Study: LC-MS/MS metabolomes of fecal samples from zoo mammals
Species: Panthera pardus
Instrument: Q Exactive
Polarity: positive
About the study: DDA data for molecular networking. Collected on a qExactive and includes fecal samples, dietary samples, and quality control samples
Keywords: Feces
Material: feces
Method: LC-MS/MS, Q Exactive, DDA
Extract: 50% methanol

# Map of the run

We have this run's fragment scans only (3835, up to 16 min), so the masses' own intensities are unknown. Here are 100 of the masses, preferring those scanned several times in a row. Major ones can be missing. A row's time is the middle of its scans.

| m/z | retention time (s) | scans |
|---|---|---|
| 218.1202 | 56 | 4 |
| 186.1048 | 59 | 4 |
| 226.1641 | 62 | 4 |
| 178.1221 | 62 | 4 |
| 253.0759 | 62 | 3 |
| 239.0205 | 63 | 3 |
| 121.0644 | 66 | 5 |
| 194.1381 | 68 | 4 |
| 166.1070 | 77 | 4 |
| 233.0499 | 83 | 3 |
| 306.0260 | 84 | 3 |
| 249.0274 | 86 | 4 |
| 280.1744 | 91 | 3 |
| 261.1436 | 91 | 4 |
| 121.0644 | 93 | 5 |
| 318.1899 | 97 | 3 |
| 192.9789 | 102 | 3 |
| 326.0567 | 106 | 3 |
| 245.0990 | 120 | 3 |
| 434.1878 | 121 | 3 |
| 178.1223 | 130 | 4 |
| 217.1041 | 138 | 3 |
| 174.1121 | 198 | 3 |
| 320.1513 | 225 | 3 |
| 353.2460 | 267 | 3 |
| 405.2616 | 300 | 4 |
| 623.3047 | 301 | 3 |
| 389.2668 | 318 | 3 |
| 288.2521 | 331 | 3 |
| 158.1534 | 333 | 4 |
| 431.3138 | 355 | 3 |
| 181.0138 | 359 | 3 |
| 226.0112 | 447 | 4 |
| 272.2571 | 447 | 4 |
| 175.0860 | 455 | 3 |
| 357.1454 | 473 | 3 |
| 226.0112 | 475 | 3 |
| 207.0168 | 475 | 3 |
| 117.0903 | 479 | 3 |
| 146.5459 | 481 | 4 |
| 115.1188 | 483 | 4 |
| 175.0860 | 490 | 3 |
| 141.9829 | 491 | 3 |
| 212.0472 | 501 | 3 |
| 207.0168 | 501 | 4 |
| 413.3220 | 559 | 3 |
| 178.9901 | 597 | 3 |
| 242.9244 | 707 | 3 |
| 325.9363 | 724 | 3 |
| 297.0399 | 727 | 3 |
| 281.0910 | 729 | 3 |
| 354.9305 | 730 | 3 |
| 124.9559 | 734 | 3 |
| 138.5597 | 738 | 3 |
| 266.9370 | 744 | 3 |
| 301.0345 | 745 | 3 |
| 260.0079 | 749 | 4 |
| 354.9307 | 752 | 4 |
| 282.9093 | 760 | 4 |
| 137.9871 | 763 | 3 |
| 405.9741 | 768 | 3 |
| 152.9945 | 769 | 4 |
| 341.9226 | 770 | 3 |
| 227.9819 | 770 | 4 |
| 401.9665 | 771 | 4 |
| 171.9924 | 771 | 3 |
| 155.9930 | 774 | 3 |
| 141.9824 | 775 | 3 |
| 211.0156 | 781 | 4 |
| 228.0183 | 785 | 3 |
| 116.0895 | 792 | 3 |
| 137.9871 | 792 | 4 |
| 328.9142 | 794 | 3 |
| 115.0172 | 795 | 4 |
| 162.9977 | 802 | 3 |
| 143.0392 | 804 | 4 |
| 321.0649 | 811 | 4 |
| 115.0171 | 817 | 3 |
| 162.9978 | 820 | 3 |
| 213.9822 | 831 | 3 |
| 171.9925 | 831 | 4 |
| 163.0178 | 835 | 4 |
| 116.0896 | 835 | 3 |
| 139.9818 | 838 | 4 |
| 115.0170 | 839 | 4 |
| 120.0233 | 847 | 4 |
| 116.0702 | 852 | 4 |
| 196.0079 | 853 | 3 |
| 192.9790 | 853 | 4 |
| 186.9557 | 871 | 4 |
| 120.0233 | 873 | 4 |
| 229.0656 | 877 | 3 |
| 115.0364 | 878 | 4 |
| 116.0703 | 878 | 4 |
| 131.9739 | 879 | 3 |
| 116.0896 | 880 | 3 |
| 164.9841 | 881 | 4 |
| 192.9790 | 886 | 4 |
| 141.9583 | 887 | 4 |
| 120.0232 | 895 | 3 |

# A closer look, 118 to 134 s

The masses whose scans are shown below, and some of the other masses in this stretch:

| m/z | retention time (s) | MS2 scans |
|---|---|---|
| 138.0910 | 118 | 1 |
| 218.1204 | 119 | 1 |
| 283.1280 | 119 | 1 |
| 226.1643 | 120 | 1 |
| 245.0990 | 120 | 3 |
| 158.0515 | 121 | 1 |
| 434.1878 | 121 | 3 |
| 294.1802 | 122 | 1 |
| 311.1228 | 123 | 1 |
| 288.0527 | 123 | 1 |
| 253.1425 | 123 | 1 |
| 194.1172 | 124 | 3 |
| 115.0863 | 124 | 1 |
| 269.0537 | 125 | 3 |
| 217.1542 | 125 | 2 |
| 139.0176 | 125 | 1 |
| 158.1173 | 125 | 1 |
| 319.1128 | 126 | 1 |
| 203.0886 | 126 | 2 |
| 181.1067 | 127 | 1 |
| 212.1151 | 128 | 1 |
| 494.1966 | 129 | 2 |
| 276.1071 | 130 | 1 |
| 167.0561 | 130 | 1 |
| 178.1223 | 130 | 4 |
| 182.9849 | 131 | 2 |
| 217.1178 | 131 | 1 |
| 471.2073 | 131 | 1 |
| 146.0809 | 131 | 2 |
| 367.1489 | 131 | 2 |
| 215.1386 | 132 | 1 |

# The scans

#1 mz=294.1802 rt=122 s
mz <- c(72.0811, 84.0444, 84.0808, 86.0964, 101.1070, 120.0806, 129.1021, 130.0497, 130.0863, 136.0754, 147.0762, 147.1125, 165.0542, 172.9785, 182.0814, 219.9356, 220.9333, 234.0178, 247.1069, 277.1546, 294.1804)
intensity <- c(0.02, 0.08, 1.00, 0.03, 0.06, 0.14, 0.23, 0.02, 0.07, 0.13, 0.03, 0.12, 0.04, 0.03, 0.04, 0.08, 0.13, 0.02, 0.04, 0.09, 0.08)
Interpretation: [M+H]+ of C15H23N3O3; a weak lead is Lysylphenylalanine, NCCCCC(N)C(=O)NC(Cc1ccccc1)C(=O)O or something close to it. Likely class: Carboxylic acids and derivatives.
Peak assignments:
m/z 84.0444 C4H6NO+
m/z 84.0808 C5H10N+
m/z 101.1070 C5H13N2+
m/z 120.0806 C8H10N+
m/z 129.1021 C6H13N2O+
m/z 130.0863 C6H12NO2+
m/z 136.0754 C8H10NO+
m/z 147.1125 C6H15N2O2+
m/z 165.0542 C9H9O3+
m/z 277.1546 C15H21N2O3+ (NH3 lost)
m/z 294.1804 C15H24N3O3+ precursor

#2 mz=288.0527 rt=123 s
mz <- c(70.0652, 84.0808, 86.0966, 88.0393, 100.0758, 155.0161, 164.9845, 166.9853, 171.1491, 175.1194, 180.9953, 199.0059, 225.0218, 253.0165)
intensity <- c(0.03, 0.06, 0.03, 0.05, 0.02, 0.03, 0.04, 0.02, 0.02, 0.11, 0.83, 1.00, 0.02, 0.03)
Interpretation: Tentative composition C11H14NO6S+.
Peak assignments:
m/z 84.0808 C5H10N+
m/z 88.0393 C3H6NO2+
m/z 180.9953 C8H5O3S+
m/z 199.0059 C8H7O4S+ (C3H7NO2 lost)

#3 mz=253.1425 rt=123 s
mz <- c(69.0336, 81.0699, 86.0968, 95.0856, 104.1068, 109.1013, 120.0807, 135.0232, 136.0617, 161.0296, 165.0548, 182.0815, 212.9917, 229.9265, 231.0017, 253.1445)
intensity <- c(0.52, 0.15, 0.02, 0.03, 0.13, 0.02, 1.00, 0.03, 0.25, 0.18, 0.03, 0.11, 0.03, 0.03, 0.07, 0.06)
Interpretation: Small ions: 136.0617 C5H6N5+, 120.0807 C8H10N+, 104.1068 C5H14NO+, 81.0699 C6H9+, 69.0336 C4H5O+. Possible markers: 136.0617 (protonated adenine), 120.0807 (phenylalanine immonium).

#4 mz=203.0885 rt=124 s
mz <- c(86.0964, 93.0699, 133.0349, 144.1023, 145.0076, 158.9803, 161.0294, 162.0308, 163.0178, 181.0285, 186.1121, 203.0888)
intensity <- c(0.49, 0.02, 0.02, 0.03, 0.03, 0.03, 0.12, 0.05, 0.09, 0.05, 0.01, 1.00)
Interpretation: Not annotated.

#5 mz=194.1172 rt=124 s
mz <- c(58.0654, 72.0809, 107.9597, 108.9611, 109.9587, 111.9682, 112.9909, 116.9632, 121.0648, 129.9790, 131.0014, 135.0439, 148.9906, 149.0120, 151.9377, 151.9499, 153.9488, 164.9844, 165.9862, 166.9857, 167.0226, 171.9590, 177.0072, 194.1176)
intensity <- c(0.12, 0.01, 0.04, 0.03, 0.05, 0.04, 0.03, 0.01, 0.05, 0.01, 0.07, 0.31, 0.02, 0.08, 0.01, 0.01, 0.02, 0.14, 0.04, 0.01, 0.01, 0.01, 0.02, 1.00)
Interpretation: Tentative composition C11H16NO2+.

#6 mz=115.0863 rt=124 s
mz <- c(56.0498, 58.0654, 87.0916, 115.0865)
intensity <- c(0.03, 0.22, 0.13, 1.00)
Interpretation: Likely formula C5H10N2O ([M+H]+, ion C5H11N2O+).
Peak assignments:
m/z 56.0498 C3H6N+ (C2H5NO lost)
m/z 58.0654 C3H8N+ (C2H3NO lost)
m/z 87.0916 C4H11N2+ (CO lost)
m/z 115.0865 C5H11N2O+ precursor
Structure candidates for C5H10N2O [M+H]+, most likely first:
1,3-Dimethyl-2-imidazolidinone, CN1CCN(C)C1=O (0.34)
1-methylpiperazin-2-one, CN1CCNCC1=O (0.07)
none of these (0.59)

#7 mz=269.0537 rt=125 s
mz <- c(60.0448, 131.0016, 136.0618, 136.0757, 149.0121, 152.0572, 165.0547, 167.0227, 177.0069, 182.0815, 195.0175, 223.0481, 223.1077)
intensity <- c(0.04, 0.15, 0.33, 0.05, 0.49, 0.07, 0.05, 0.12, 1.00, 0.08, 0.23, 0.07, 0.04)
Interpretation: Likely metal adduct ion. A better scan would help confirm this.

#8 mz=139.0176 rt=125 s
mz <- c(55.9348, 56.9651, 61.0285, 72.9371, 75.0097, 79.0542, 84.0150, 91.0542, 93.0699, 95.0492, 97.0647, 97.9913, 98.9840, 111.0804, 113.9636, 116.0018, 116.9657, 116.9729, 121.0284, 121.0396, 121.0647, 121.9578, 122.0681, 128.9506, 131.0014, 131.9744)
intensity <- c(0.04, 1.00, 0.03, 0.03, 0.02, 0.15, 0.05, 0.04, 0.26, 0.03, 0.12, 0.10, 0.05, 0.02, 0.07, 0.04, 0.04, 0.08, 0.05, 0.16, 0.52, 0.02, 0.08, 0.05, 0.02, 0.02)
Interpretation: Reads as calcium adduct ion (CaC4H7N2O+). A better scan would help confirm this.

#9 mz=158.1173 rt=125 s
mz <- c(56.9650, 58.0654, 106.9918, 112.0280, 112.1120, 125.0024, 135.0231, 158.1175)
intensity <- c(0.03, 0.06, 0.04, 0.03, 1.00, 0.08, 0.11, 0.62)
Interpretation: Tentative composition C8H16NO2+. May be an in-source fragment.
Peak assignments:
m/z 58.0654 C3H8N+
m/z 112.1120 C7H14N+ (CH2O2 lost)
m/z 158.1175 C8H16NO2+ precursor

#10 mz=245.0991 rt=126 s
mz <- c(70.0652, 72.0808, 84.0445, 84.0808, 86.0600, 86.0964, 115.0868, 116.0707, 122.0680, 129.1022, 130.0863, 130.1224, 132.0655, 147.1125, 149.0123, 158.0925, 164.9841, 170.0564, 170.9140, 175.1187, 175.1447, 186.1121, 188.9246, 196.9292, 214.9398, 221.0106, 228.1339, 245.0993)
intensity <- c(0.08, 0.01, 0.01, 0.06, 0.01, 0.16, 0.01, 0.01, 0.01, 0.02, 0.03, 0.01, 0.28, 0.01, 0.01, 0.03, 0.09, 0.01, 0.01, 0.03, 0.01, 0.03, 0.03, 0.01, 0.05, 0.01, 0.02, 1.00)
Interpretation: Small ions: 129.1022 C6H13N2O+, 86.0964 C5H12N+, 84.0808 C5H10N+, 70.0652 C4H8N+. Possible markers: 86.0964 (leucine or isoleucine immonium), 84.0808 (lysine or pipecolate immonium), 70.0652 (proline immonium).

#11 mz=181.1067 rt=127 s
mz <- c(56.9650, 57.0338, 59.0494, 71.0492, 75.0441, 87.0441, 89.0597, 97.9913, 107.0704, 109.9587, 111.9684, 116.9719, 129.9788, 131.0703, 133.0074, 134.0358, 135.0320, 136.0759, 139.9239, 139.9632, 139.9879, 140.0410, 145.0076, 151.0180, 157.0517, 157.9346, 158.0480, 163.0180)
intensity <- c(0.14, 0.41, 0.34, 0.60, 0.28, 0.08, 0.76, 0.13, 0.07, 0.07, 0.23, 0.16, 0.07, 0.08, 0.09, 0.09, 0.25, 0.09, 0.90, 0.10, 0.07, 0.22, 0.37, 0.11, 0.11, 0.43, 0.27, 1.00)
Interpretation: Ion formula C7H17O5+; adduct and structure open. A better scan would help confirm this. Much of the strong signal is not assigned to this ion.

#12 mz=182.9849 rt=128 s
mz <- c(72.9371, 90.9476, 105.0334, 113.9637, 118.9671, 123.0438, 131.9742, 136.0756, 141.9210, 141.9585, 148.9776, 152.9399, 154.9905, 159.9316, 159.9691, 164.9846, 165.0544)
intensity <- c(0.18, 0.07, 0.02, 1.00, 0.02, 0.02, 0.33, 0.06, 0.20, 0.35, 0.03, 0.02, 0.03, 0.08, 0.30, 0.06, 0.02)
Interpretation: Likely inorganic or metal-containing ion.

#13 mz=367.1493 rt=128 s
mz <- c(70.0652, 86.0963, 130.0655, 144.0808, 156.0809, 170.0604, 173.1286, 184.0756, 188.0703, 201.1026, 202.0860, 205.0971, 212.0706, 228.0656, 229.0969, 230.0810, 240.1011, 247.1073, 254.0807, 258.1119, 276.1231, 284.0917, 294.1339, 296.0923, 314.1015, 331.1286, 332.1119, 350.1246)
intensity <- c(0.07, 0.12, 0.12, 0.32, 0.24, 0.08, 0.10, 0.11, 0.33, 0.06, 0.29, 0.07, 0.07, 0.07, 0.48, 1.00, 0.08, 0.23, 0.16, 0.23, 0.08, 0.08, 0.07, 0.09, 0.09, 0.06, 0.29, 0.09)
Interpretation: Likely 1-beta-D-Glucopyranosyl-L-tryptophan, NC(Cc1cn(C2OC(CO)C(O)C(O)C2O)c2ccccc12)C(=O)O or a close isomer (C17H22N2O7, [M+H]+).
Peak assignments:
m/z 70.0652 C4H8N+
m/z 86.0963 C5H12N+
m/z 130.0655 C9H8N+
m/z 144.0808 C10H10N+
m/z 156.0809 C11H10N+
m/z 170.0604 C11H8NO+
m/z 173.1286 C8H17N2O2+
m/z 184.0756 C12H10NO+
m/z 188.0703 C11H10NO2+
m/z 201.1026 C12H13N2O+
m/z 202.0860 C12H12NO2+
m/z 205.0971 C11H13N2O2+
m/z 229.0969 C13H13N2O2+
m/z 230.0810 C13H12NO3+
m/z 240.1011 C15H14NO2+
m/z 247.1073 C13H15N2O3+
m/z 254.0807 C15H12NO3+
m/z 258.1119 C15H16NO3+
m/z 276.1231 C15H18NO4+ (C2H5NO3 lost)
m/z 284.0917 C16H14NO4+
m/z 294.1339 C15H20NO5+ (C2H3NO2 lost)
m/z 296.0923 C17H14NO4+
m/z 314.1015 C17H16NO5+ (2 H2O + NH3 lost)
m/z 331.1286 C17H19N2O5+ (2 H2O lost)
m/z 332.1119 C17H18NO6+ (H2O + NH3 lost)
m/z 350.1246 C17H20NO7+ (NH3 lost)

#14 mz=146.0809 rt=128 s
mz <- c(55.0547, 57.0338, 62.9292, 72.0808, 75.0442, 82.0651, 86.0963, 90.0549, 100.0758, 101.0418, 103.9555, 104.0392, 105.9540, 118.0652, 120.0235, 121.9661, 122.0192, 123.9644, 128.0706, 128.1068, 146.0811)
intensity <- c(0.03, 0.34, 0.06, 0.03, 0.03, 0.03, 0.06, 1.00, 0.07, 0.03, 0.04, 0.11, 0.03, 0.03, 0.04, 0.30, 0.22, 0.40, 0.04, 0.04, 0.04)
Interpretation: [M+H]+ of C6H11NO3; best candidate, uncertain: N-Propionylalanine, CCC(=O)NC(C)C(=O)O. Likely class: Carboxylic acids and derivatives.
Peak assignments:
m/z 57.0338 C3H5O+ (C3H7NO2 lost)
m/z 90.0549 C3H8NO2+ (C3H4O lost)
m/z 100.0758 C5H10NO+ (CH2O2 lost)
m/z 146.0811 C6H12NO3+ precursor
Structure candidates for C6H11NO3 [M+H]+, most likely first:
N-Propionylalanine, CCC(=O)NC(C)C(=O)O (0.66)
none of these (0.34)

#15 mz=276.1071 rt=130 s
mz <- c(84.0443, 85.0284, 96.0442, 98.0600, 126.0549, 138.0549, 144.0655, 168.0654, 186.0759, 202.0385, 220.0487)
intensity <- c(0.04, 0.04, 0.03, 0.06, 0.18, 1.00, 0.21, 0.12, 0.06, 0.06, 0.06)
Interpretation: [M+H-H2O]+ of C11H19NO8, probably N-Acetylmuramic Acid, CC(=O)NC1C(O)OC(CO)C(O)C1OC(C)C(=O)O. Likely class: Organooxygen compounds.
Peak assignments:
m/z 84.0443 C4H6NO+
m/z 98.0600 C5H8NO+
m/z 126.0549 C6H8NO2+
m/z 138.0549 C7H8NO2+
m/z 144.0655 C6H10NO3+
m/z 168.0654 C8H10NO3+
m/z 186.0759 C8H12NO4+ (C3H6O3 lost)
Structure candidates, most likely first:
N-Acetylmuramic Acid, CC(=O)NC1C(O)OC(CO)C(O)C1OC(C)C(=O)O as [M+H-H2O]+ (0.77)
CC(O)=NC1C2OCC(O2)C(O)C1OC(C)C(=O)O as [M+H]+ (0.13)
none of these (0.10)

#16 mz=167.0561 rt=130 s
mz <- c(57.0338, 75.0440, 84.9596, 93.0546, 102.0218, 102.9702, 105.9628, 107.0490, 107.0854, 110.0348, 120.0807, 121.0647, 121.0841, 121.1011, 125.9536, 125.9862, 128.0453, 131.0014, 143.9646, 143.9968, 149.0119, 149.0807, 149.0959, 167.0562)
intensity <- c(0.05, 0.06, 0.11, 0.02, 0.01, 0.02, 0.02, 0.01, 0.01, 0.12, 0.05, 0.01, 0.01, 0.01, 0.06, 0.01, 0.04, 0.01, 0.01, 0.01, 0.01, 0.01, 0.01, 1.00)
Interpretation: [M+H]+ of C6H6N4O2; best candidate, uncertain: 1-Methylxanthine, Cn1c(=O)[nH]c2nc[nH]c2c1=O.

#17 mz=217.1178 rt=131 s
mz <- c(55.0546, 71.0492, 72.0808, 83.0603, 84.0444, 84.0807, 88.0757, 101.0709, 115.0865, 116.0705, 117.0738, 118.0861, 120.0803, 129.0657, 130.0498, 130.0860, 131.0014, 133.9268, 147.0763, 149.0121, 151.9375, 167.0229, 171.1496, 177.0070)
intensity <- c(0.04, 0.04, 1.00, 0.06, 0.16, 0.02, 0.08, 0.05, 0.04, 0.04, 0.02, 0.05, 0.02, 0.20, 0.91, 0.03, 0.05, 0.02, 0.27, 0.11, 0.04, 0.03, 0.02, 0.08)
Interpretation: [M+H]+ of C9H16N2O4; a weak lead is butyrylglutamine, CCCC(=O)NC(CCC(N)=O)C(=O)O or something close to it. Likely class: Carboxylic acids and derivatives.
Peak assignments:
m/z 55.0546 C4H7+
m/z 71.0492 C4H7O+
m/z 72.0808 C4H10N+
m/z 83.0603 C4H7N2+
m/z 84.0444 C4H6NO+
m/z 88.0757 C4H10NO+
m/z 101.0709 C4H9N2O+
m/z 116.0705 C5H10NO2+
m/z 118.0861 C5H12NO2+ (C4H5NO2 lost)
m/z 129.0657 C5H9N2O2+ (C4H8O2 lost)
m/z 130.0498 C5H8NO3+ (C4H9NO lost)
m/z 147.0763 C5H11N2O3+ (C4H6O lost)
Structure candidates for C9H16N2O4 [M+H]+, most likely first:
butyrylglutamine, CCCC(=O)NC(CCC(N)=O)C(=O)O (0.28)
isobutyrylglutamine, CC(C)C(=O)NC(CCC(N)=O)C(=O)O (0.04)
none of these (0.68)

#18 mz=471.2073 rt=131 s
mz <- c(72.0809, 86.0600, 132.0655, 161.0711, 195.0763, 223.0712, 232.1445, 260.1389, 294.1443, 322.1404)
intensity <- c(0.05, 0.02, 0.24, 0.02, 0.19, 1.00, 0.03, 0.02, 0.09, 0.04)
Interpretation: Small ions: 132.0655 C5H10NO3+. Candidate ion formulas, none certain: C20H31N4O9+ 0.21.

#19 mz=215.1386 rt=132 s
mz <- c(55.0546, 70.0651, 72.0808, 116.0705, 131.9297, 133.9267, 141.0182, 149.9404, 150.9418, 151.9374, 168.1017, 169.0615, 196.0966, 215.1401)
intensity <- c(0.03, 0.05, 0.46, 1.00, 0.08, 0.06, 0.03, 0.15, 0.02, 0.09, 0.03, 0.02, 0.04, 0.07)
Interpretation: Likely Valylproline, CC(C)C(N)C(=O)N1CCCC1C(=O)O or a close isomer (C10H18N2O3, [M+H]+). Likely class: Carboxylic acids and derivatives.
Peak assignments:
m/z 70.0651 C4H8N+
m/z 72.0808 C4H10N+
m/z 116.0705 C5H10NO2+ (C5H9NO lost)
m/z 215.1401 C10H19N2O3+ precursor

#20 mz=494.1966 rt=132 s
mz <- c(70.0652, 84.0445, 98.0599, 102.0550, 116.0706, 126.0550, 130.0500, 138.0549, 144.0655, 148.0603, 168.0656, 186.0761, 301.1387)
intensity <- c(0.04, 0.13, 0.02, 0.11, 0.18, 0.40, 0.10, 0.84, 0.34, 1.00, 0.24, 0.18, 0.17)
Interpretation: [M+H]+ of C19H31N3O12; a weak lead is CC(=O)NC1C(O)OC(CO)C(O)C1OC(C)C(=O)NC(C)C(=O)NC(CCC(=O)O)C(=O)O or something close to it.
Peak assignments:
m/z 84.0445 C4H6NO+
m/z 102.0550 C4H8NO2+
m/z 116.0706 C5H10NO2+
m/z 126.0550 C6H8NO2+
m/z 130.0500 C5H8NO3+
m/z 138.0549 C7H8NO2+
m/z 144.0655 C6H10NO3+
m/z 148.0603 C5H10NO4+
m/z 168.0656 C8H10NO3+
m/z 186.0761 C8H12NO4+
m/z 301.1387 C13H21N2O6+

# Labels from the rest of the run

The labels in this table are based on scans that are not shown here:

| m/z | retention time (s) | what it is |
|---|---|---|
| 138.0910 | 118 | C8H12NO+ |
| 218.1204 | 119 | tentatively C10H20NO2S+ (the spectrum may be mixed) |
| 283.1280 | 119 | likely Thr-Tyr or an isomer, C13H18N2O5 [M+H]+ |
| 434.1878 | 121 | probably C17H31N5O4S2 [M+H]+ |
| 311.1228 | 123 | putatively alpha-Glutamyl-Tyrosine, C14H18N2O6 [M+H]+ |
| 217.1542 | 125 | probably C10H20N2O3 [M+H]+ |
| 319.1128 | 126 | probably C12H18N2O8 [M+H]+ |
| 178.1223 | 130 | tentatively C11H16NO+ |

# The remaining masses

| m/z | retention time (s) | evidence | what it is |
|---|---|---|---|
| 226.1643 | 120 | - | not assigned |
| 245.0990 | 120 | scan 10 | not assigned |
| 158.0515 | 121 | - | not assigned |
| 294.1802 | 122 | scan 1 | tentatively Lysylphenylalanine or an isomer, C15H23N3O3 [M+H]+ |
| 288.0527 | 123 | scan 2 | tentatively C11H14NO6S+ |
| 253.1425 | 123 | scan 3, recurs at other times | not assigned (perhaps background, or a peak's tail) |
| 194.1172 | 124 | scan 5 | tentatively C11H16NO2+ |
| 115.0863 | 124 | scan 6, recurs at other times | probably C5H10N2O [M+H]+ (perhaps background, or a peak's tail) |
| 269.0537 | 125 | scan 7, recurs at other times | probably a metal adduct ion (perhaps background, or a peak's tail) |
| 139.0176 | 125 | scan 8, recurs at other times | probably a calcium adduct ion (perhaps background, or a peak's tail) |
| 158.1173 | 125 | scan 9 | tentatively C8H16NO2+ |
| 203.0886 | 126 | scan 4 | not assigned |
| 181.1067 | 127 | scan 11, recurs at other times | probably C7H17O5+ (the spectrum may be mixed) (perhaps background, or a peak's tail) |
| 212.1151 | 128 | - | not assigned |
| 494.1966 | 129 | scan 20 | tentatively CC(=O)NC1C(O)OC(CO)C(O)C1OC(C)C(=O)NC(C)C(=O)NC(CCC(=O)O)C(=O)O or an isomer, C19H31N3O12 [M+H]+ |
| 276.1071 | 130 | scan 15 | likely N-Acetylmuramic Acid, C11H19NO8 [M+H-H2O]+ |
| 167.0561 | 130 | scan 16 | tentatively 1-Methylxanthine, C6H6N4O2 [M+H]+ |
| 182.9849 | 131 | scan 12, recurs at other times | probably an inorganic or metal-containing ion (perhaps background, or a peak's tail) |
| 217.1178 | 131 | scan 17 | tentatively butyrylglutamine or an isomer, C9H16N2O4 [M+H]+ |
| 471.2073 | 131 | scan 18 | not assigned |
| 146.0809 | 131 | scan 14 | tentatively N-Propionylalanine, C6H11NO3 [M+H]+ |
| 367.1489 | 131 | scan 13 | likely 1-beta-D-Glucopyranosyl-L-tryptophan or an isomer, C17H22N2O7 [M+H]+ |
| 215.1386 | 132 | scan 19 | likely Valylproline or an isomer, C10H18N2O3 [M+H]+ |